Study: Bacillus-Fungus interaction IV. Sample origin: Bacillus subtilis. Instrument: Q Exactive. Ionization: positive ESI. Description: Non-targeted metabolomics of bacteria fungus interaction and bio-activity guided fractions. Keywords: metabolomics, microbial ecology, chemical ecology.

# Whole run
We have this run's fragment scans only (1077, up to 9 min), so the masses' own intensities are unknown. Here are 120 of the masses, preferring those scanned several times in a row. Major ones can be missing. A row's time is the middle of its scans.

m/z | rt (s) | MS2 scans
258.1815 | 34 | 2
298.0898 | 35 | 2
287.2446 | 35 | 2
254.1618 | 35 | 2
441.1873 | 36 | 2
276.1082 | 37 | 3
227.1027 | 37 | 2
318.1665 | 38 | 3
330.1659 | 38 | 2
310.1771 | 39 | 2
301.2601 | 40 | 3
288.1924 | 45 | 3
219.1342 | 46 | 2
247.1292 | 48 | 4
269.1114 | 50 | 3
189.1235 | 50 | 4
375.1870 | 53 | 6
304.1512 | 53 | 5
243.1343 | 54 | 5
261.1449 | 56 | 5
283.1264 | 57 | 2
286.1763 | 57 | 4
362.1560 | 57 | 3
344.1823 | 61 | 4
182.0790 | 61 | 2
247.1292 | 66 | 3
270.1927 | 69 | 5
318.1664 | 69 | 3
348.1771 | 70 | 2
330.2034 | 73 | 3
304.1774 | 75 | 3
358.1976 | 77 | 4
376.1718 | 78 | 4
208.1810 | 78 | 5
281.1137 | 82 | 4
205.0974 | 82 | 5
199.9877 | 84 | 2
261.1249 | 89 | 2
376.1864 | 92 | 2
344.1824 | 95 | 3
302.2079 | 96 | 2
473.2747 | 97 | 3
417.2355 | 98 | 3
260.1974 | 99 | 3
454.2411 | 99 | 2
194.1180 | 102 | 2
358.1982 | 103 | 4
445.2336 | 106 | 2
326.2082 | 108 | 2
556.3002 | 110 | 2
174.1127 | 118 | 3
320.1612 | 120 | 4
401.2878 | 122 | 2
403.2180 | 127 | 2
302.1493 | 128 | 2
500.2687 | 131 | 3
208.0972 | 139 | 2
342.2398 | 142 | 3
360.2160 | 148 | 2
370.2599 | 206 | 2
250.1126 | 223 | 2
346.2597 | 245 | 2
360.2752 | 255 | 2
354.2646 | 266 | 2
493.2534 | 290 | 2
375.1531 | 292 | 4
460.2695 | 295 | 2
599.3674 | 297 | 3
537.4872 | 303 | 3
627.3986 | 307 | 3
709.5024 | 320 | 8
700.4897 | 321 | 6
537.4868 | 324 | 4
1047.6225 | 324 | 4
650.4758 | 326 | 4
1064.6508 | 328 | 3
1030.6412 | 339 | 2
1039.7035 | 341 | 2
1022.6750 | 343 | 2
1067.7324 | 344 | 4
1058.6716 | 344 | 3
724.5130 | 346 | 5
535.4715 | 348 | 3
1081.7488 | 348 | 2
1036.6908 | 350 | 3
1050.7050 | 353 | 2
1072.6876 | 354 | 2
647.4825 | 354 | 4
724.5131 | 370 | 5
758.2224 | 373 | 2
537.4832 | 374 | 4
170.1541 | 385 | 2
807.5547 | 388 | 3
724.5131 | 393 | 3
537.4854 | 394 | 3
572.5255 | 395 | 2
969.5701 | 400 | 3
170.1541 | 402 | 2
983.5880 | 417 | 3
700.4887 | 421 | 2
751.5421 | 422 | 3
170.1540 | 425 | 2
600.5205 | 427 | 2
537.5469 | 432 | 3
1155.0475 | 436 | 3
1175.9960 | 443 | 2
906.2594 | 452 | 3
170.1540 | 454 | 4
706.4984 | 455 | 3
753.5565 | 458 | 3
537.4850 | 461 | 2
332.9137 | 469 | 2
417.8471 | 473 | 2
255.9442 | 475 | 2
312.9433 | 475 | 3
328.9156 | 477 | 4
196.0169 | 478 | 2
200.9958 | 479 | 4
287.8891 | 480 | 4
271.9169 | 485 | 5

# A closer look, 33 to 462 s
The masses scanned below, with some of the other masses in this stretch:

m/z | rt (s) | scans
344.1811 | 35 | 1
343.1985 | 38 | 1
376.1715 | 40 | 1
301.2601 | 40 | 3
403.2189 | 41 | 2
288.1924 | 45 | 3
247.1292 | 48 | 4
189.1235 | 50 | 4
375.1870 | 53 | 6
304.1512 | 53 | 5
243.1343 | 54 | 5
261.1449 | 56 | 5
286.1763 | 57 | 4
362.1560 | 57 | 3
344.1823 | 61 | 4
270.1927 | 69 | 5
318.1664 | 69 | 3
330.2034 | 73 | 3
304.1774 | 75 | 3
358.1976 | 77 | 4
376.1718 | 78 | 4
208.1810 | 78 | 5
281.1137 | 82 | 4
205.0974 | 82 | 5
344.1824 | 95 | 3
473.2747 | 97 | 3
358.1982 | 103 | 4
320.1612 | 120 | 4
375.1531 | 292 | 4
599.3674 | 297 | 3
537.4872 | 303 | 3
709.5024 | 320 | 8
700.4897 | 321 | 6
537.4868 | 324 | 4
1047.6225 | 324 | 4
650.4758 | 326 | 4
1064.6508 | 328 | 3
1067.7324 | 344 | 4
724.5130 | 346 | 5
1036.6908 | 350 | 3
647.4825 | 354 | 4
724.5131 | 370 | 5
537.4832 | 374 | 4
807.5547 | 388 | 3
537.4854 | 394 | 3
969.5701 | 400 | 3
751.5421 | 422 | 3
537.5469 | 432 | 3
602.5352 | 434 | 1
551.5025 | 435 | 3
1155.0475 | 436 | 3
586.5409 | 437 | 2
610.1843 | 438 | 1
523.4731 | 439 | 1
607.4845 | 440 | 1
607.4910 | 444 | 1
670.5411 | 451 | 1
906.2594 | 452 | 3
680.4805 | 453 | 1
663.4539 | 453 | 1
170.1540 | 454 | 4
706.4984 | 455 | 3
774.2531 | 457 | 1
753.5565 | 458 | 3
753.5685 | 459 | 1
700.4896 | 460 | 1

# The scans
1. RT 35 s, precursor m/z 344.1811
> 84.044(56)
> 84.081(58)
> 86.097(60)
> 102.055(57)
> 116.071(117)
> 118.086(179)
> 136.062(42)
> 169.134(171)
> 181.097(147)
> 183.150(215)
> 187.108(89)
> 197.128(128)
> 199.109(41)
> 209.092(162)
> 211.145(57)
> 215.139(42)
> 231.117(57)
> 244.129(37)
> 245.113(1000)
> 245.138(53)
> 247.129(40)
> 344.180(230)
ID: C15H26N3O6+; most likely C15H25N3O6 as [M+H]+. No structure assigned. Confidence 0.96.
Assigned peaks:
  84.044 C4H6NO+
  84.081 C5H10N+
  86.097 C5H12N+
  102.055 C4H8NO2+
  116.071 C5H10NO2+
  118.086 C5H12NO2+
  169.134 C9H17N2O+
  181.097 C9H13N2O2+
  183.150 C10H19N2O+
  187.108 C8H15N2O3+
  197.128 C10H17N2O2+
  209.092 C10H13N2O3+
  211.145 C11H19N2O2+
  215.139 C10H19N2O3+
  245.113 C10H17N2O5+ (C5H9NO lost)
  245.138 C12H21O5+ (C3H5N3O lost)
  344.180 C15H26N3O6+ precursor
Chance of each structure for C15H25N3O6 [M+H]+:
  Pro-Glu-Val, CC(C)C(NC(=O)C(CCC(=O)O)NC(=O)C1CCCN1)C(=O)O 11%
  not listed 89%

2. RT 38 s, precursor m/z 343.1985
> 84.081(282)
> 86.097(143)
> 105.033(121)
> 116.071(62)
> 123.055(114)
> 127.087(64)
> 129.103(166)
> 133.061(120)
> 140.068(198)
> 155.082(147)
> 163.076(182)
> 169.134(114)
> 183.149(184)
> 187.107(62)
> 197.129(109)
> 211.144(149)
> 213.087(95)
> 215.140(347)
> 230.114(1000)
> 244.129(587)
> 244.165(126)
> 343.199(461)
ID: C15H27N4O5+; most likely C15H26N4O5 as [M+H]+. No structure assigned. Confidence 0.95.
Assigned peaks:
  84.081 C5H10N+
  86.097 C5H12N+
  105.033 C7H5O+
  116.071 C5H10NO2+
  123.055 C6H7N2O+
  127.087 C6H11N2O+
  129.103 C6H13N2O+
  133.061 C4H9N2O3+
  155.082 C7H11N2O2+
  163.076 C10H11O2+
  169.134 C9H17N2O+
  183.149 C10H19N2O+
  187.107 C8H15N2O3+
  197.129 C10H17N2O2+
  211.144 C11H19N2O2+
  213.087 C9H13N2O4+
  215.140 C10H19N2O3+
  230.114 C9H16N3O4+
  244.129 C10H18N3O4+ (C5H9NO lost)
  244.165 C11H22N3O3+ (C4H5NO2 lost)
  343.199 C15H27N4O5+ precursor

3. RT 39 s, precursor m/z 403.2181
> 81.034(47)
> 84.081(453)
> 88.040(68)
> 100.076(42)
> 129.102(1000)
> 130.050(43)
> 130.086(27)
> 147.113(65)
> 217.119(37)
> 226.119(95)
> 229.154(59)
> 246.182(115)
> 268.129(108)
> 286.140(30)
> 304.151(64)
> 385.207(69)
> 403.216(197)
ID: C17H31N4O7+; most likely C17H30N4O7 as [M+H]+. No structure assigned. Confidence 0.99. Likely class: Polypeptides.
Assigned peaks:
  81.034 C5H5O+
  84.081 C5H10N+
  88.040 C3H6NO2+
  100.076 C5H10NO+
  129.102 C6H13N2O+
  130.050 C5H8NO3+
  147.113 C6H15N2O2+
  226.119 C10H16N3O3+
  229.154 C11H21N2O3+
  246.182 C11H24N3O3+
  268.129 C12H18N3O4+
  304.151 C12H22N3O6+ (C5H9NO lost)
  385.207 C17H29N4O6+ (H2O lost)
  403.216 C17H31N4O7+ precursor
Chance of each structure for C17H30N4O7 [M+H]+:
  CC(=O)NC(CC(=O)O)C(=O)NC(CCCCN)C(=O)NC(C(=O)O)C(C)C (in silico) 16%
  not listed 84%

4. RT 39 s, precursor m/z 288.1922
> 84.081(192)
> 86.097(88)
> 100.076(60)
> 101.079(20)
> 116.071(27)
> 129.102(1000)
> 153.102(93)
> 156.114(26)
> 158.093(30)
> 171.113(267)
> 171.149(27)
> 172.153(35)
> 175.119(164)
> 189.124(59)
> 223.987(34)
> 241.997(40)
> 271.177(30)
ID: C13H26N3O4+; most likely C13H25N3O4 as [M+H]+. No structure assigned. Confidence 0.99.
Assigned peaks:
  84.081 C5H10N+
  86.097 C5H12N+
  100.076 C5H10NO+
  129.102 C6H13N2O+
  153.102 C8H13N2O+
  171.113 C8H15N2O2+
  189.124 C8H17N2O3+ (C5H9NO lost)
Chance of each structure for C13H25N3O4 [M+H]+:
  CC(=O)NC(CCCCN)C(=O)NC(C(=O)O)C(C)C (in silico) 19%
  not listed 81%

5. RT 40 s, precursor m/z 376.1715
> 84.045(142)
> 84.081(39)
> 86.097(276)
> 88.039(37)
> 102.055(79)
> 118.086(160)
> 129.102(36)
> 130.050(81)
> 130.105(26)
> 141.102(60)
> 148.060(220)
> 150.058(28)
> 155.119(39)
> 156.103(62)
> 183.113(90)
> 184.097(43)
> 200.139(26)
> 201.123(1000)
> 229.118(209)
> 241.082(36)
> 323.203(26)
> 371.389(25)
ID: C15H26N3O8+; most likely C15H25N3O8 as [M+H]+. No structure assigned. Confidence 0.96.
Assigned peaks:
  84.045 C4H6NO+
  86.097 C5H12N+
  102.055 C4H8NO2+
  118.086 C5H12NO2+
  130.050 C5H8NO3+
  141.102 C7H13N2O+
  148.060 C5H10NO4+
  156.103 C8H14NO2+
  183.113 C9H15N2O2+
  184.097 C9H14NO3+
  201.123 C9H17N2O3+
  229.118 C10H17N2O4+
Chance of each structure for C15H25N3O8 [M+H]+:
  Asp-Ile-Glu, CCC(C)C(NC(=O)C(N)CC(=O)O)C(=O)NC(CCC(=O)O)C(=O)O 7%
  Asp-Leu-Glu, CC(C)CC(NC(=O)C(N)CC(=O)O)C(=O)NC(CCC(=O)O)C(=O)O 5%
  not listed 88%

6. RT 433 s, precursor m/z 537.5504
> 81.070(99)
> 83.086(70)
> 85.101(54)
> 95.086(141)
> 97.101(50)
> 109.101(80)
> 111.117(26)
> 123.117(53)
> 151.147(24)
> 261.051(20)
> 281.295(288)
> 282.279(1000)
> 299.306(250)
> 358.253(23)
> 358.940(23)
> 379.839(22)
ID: Small ions: 123.117 C9H15+, 109.101 C8H13+, 95.086 C7H11+, 85.101 C6H13+, 83.086 C6H11+, 81.070 C6H9+.

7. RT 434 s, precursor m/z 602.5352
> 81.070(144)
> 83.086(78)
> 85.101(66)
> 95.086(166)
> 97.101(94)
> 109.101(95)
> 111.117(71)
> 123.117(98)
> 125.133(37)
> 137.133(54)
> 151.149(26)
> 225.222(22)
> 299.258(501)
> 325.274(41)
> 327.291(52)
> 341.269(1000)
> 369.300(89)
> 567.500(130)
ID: C35H72NO6+; most likely C35H68O6 as [M+NH4]+. No structure assigned. Much of the strong signal is not assigned to this ion.

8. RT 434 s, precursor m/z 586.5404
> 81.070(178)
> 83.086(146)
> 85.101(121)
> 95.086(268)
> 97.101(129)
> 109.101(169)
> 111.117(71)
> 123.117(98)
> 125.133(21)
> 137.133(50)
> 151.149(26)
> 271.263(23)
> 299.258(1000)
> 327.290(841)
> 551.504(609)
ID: Level 3: DG 15:0_17:0 | C35H68O5 | [M+NH4]+.
Assigned peaks:
  81.070 C6H9+
  83.086 C6H11+
  85.101 C6H13+
  95.086 C7H11+
  97.101 C7H13+
  109.101 C8H13+
  111.117 C8H15+
  123.117 C9H15+
  137.133 C10H17+
  299.258 C18H35O3+
  327.290 C20H39O3+
  551.504 C35H67O4+ (H2O + NH3 lost)

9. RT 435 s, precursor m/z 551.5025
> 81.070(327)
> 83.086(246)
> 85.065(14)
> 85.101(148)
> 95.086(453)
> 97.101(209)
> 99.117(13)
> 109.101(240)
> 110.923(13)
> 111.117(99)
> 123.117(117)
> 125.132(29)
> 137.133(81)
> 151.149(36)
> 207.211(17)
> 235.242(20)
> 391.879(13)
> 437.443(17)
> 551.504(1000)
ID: Best ion formula, uncertain: C35H67O4+. Confidence 0.70. Likely class: Glycerolipids.
Assigned peaks:
  81.070 C6H9+
  83.086 C6H11+
  85.101 C6H13+
  95.086 C7H11+
  97.101 C7H13+
  109.101 C8H13+
  111.117 C8H15+
  123.117 C9H15+
  125.132 C9H17+
  137.133 C10H17+
  151.149 C11H19+
  235.242 C17H31+
  551.504 C35H67O4+ precursor

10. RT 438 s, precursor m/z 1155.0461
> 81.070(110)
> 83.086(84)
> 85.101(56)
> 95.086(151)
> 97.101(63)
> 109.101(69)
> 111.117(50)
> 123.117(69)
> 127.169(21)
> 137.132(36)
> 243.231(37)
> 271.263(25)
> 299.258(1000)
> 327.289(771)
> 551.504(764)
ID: Elutes with scan 8, and the two masses fit one molecule, C35H68O5, as [M+NH4]+ there and [2M+NH4]+ here. The ion is then C70H140NO10+.
Assigned peaks:
  81.070 C6H9+
  83.086 C6H11+
  85.101 C6H13+
  95.086 C7H11+
  97.101 C7H13+
  109.101 C8H13+
  111.117 C8H15+
  123.117 C9H15+
  299.258 C18H35O3+
  327.289 C20H39O3+

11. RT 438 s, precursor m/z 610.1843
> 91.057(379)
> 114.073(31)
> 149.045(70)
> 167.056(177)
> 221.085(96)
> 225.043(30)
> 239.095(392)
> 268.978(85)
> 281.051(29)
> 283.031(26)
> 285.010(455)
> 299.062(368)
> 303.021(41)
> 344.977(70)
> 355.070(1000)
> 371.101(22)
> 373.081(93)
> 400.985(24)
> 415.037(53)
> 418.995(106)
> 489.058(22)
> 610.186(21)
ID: Reads as siloxane background ion. Confidence 0.95.

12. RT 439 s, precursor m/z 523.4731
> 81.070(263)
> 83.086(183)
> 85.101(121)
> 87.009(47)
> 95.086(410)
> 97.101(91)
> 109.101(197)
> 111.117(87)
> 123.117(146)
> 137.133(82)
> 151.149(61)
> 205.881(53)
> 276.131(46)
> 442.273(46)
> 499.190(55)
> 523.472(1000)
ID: Best ion formula, uncertain: C33H63O4+. Confidence 0.66.
Assigned peaks:
  81.070 C6H9+
  83.086 C6H11+
  85.101 C6H13+
  95.086 C7H11+
  97.101 C7H13+
  109.101 C8H13+
  111.117 C8H15+
  123.117 C9H15+
  137.133 C10H17+
  151.149 C11H19+
  523.472 C33H63O4+ precursor

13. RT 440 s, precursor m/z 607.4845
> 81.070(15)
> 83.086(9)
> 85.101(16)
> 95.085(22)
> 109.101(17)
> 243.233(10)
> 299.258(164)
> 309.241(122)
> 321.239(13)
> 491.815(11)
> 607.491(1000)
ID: Small ions: 109.101 C8H13+, 95.085 C7H11+, 85.101 C6H13+, 83.086 C6H11+, 81.070 C6H9+.

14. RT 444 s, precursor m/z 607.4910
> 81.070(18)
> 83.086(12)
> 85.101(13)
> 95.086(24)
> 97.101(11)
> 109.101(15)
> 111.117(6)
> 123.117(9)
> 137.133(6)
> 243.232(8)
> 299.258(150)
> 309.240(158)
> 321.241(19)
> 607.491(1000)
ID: C35H68NaO6+; most likely C35H68O6 as [M+Na]+. No structure assigned. Confidence 0.85.
Assigned peaks:
  81.070 C6H9+
  83.086 C6H11+
  85.101 C6H13+
  95.086 C7H11+
  97.101 C7H13+
  109.101 C8H13+
  123.117 C9H15+
  243.232 C15H31O2+
  299.258 C18H35O3+
  309.240 C17H34NaO3+
  321.241 C18H34NaO3+
  607.491 C35H68NaO6+ precursor

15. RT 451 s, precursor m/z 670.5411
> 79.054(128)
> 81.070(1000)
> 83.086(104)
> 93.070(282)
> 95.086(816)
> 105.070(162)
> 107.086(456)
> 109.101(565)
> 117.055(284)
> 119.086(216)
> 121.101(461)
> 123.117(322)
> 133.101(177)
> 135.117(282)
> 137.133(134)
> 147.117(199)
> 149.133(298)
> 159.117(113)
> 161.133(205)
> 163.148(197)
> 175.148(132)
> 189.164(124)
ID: [M+NH4]+ of C42H68O5, probably CC(=O)OCC(COCC=C(C)CCC=C(C)CCC=C(C)CCC=C(C)CCC=C(C)CCC=C(C)CCC=C(C)C)OC(C)=O. Confidence 0.76.
Assigned peaks:
  79.054 C6H7+
  81.070 C6H9+
  83.086 C6H11+ (piece *CCC=C(C)C)
  93.070 C7H9+
  95.086 C7H11+
  105.070 C8H9+
  107.086 C8H11+
  109.101 C8H13+
  117.055 C5H9O3+
  119.086 C9H11+
  121.101 C9H13+
  123.117 C9H15+ (piece *C=C(C)CCC=C(C)C)
  133.101 C10H13+
  135.117 C10H15+
  137.133 C10H17+ (piece *CC=C(C)CCC=C(C)C)
  147.117 C11H15+
  149.133 C11H17+
  159.117 C12H15+
  161.133 C12H17+
  163.148 C12H19+
  175.148 C13H19+
  189.164 C14H21+
Chance of each structure for C42H68O5 [M+NH4]+:
  CC(=O)OCC(COCC=C(C)CCC=C(C)CCC=C(C)CCC=C(C)CCC=C(C)CCC=C(C)CCC=C(C)C)OC(C)=O 76%
  not listed 24%

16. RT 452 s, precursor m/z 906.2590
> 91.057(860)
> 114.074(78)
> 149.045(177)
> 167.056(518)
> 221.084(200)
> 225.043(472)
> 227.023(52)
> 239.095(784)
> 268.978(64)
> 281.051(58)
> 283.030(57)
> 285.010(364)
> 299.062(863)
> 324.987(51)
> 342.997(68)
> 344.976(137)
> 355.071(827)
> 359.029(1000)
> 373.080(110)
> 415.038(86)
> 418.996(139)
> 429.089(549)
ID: Reads as siloxane background ion. Confidence 0.95.

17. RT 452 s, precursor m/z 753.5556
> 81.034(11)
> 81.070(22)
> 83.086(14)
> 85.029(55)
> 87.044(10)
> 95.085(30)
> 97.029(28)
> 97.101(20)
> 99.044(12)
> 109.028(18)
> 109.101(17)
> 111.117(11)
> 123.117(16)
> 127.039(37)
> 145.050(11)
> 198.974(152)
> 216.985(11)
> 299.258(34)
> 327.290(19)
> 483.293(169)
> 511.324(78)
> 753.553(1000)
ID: Small ions: 127.039 C6H7O3+, 123.117 C9H15+, 111.117 C8H15+, 109.101 C8H13+, 109.028 C6H5O2+, 99.044 C5H7O2+, 97.101 C7H13+, 97.029 C5H5O2+, 95.085 C7H11+, 87.044 C4H7O2+, 85.029 C4H5O2+, 83.086 C6H11+, 81.070 C6H9+, 81.034 C5H5O+.

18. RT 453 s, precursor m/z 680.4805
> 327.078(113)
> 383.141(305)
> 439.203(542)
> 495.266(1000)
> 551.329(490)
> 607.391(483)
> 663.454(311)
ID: [M+NH4]+ of C42H63O4P, probably Tris(2,4-di-tert-butylphenyl)phosphate, CC(C)(C)c1ccc(OP(=O)(Oc2ccc(C(C)(C)C)cc2C(C)(C)C)Oc2ccc(C(C)(C)C)cc2C(C)(C)C)c(C(C)(C)C)c1. Confidence 0.84. Likely class: Organic phosphoric acids and derivatives.
Assigned peaks:
  327.078 C18H16O4P+
  383.141 C22H24O4P+
  439.203 C26H32O4P+
  495.266 C30H40O4P+
  551.329 C34H48O4P+
  607.391 C38H56O4P+ (C4H11N lost)
  663.454 C42H64O4P+ (NH3 lost)
Chance of each structure for C42H63O4P [M+NH4]+:
  Tris(2,4-di-tert-butylphenyl)phosphate, CC(C)(C)c1ccc(OP(=O)(Oc2ccc(C(C)(C)C)cc2C(C)(C)C)Oc2ccc(C(C)(C)C)cc2C(C)(C)C)c(C(C)(C)C)c1 84%
  not listed 16%

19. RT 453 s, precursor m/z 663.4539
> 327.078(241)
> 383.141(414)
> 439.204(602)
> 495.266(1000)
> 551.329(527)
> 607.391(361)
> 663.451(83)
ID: Comes out with scan 18, and the two masses fit one molecule, C42H63O4P, as [M+NH4]+ there and [M+H]+ here. Tris(2,4-di-tert-butylphenyl)phosphate, C42H63O4P, [M+H]+, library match (level 2). SMILES CC(C)(C)c1ccc(OP(=O)(Oc2ccc(C(C)(C)C)cc2C(C)(C)C)Oc2ccc(C(C)(C)C)cc2C(C)(C)C)c(C(C)(C)C)c1.
Assigned peaks:
  383.141 C22H24O4P+
  439.204 C26H32O4P+
  495.266 C30H40O4P+
  551.329 C34H48O4P+
  607.391 C38H56O4P+ (C4H8 lost)
  663.451 C42H64O4P+ precursor

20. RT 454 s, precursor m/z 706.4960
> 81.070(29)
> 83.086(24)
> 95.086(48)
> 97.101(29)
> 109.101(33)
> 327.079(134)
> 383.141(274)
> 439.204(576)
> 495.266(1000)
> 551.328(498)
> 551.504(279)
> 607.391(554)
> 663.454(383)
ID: Tentative formulas, best first: C44H69NO4P+ 0.10.

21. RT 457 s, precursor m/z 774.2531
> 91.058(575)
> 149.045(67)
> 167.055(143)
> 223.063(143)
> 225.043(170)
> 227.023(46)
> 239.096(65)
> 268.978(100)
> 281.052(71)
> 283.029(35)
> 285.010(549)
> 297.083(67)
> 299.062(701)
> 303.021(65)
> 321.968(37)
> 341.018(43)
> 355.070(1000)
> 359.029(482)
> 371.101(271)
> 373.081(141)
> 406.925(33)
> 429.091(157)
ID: Reads as siloxane background ion. Confidence 0.95.

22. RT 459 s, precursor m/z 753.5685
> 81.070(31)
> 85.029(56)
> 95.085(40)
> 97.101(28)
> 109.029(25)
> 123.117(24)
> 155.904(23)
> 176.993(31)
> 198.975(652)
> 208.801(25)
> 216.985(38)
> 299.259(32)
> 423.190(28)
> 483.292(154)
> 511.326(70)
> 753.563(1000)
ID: Small ions: 95.085 C7H11+, 85.029 C4H5O2+.

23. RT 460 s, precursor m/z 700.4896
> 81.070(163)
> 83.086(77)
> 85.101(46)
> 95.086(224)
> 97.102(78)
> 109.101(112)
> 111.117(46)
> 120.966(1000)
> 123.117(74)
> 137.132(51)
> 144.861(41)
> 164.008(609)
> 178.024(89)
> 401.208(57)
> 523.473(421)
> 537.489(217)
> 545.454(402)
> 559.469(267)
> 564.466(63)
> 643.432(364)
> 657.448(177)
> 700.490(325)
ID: Composition C36H72NNaO8P+; not identified further. Confidence 0.97.
Assigned peaks:
  81.070 C6H9+
  83.086 C6H11+
  85.101 C6H13+
  95.086 C7H11+
  97.102 C7H13+
  109.101 C8H13+
  111.117 C8H15+
  123.117 C9H15+
  137.132 C10H17+
  164.008 C2H8NNaO4P+
  178.024 C3H10NNaO4P+
  401.208 C18H35NaO6P+
  523.473 C33H63O4+
  537.489 C34H65O4+
  545.454 C33H62NaO4+
  559.469 C34H64NaO4+
  643.432 C33H65NaO8P+ (C3H7N lost)
  657.448 C34H67NaO8P+ (C2H5N lost)
  700.490 C36H72NNaO8P+ precursor

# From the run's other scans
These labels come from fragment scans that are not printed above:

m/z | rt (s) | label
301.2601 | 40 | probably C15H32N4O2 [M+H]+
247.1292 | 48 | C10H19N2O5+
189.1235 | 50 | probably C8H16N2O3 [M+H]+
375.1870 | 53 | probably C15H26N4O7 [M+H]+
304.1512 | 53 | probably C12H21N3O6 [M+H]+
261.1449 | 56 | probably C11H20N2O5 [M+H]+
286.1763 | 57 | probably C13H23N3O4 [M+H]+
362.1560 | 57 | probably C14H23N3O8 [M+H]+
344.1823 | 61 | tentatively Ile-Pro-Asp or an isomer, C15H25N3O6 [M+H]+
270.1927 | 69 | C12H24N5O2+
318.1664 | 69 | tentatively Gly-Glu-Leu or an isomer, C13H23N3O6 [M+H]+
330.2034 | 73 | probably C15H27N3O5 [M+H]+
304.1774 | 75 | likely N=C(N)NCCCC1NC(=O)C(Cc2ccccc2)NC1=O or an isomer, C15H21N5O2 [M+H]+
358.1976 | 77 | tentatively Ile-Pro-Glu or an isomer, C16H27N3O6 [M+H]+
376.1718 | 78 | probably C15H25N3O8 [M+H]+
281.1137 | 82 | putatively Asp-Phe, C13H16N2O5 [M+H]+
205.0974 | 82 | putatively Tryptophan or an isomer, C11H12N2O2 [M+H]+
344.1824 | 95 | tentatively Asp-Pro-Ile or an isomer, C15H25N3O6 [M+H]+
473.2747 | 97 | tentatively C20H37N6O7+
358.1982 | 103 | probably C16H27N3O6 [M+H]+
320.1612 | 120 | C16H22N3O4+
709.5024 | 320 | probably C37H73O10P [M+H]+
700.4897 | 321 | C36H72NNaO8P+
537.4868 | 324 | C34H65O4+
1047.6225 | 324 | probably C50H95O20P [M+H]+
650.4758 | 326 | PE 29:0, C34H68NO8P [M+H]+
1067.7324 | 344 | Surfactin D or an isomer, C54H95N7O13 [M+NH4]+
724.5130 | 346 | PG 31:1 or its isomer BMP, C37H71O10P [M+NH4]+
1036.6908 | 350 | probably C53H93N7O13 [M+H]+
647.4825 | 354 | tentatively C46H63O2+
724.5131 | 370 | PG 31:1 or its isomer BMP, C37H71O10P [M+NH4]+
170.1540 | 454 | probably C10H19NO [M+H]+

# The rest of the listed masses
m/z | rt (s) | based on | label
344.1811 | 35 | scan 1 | probably C15H25N3O6 [M+H]+
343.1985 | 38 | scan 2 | probably C15H26N4O5 [M+H]+
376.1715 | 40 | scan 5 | probably C15H25N3O8 [M+H]+
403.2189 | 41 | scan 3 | probably C17H30N4O7 [M+H]+
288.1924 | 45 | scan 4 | probably C13H25N3O4 [M+H]+
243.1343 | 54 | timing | probably [M+H-H2O]+ of the molecule that gives 261.1449 (C11H20N2O5)
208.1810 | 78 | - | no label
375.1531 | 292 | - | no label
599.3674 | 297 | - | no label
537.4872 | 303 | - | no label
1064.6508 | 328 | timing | probably [M+NH4]+ of the molecule that gives 1047.6225 (C50H95O20P)
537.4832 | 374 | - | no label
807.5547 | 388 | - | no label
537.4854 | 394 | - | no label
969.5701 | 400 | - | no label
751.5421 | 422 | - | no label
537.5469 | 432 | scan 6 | no label
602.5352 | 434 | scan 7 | probably C35H68O6 [M+NH4]+ (the spectrum may be mixed)
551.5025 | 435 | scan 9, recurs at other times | tentatively C35H67O4+ (perhaps background, or a peak's tail)
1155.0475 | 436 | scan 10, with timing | probably [2M+NH4]+ of the molecule that gives 586.5409 (DG 15:0_17:0)
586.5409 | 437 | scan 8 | DG 15:0_17:0, C35H68O5 [M+NH4]+
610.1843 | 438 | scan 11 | probably a siloxane background ion
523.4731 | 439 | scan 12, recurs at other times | tentatively C33H63O4+ (perhaps background, or a peak's tail)
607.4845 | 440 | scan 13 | no label
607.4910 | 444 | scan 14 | probably C35H68O6 [M+Na]+
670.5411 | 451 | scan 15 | likely CC(=O)OCC(COCC=C(C)CCC=C(C)CCC=C(C)CCC=C(C)CCC=C(C)CCC=C(C)CCC=C(C)C)OC(C)=O, C42H68O5 [M+NH4]+
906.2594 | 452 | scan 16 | probably a siloxane background ion
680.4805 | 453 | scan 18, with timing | probably [M+NH4]+ of the molecule that gives 663.4539 (putatively Tris(2,4-di-tert-butylphenyl)phosphate), usually a lab contaminant
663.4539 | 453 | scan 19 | putatively Tris(2,4-di-tert-butylphenyl)phosphate, C42H63O4P [M+H]+, usually a lab contaminant
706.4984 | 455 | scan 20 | no label
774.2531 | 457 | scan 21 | probably a siloxane background ion
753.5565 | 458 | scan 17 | no label
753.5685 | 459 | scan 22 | no label
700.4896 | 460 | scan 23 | C36H72NNaO8P+

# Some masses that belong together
- At 56 s, 2 masses probably come from one molecule, C11H20N2O5: 261.1449 [M+H]+ and 243.1343 [M+H-H2O]+.
- At 324 s, 2 masses probably come from one molecule, C50H95O20P: 1047.6225 [M+H]+ and 1064.6508 [M+NH4]+.
- At 437 s, 2 masses probably come from one molecule, DG 15:0_17:0 (C35H68O5): 586.5409 [M+NH4]+ and 1155.0475 [2M+NH4]+.
- At 453 s, 2 masses probably come from one molecule, putatively Tris(2,4-di-tert-butylphenyl)phosphate (C42H63O4P), usually a lab contaminant: 663.4539 [M+H]+ and 680.4805 [M+NH4]+.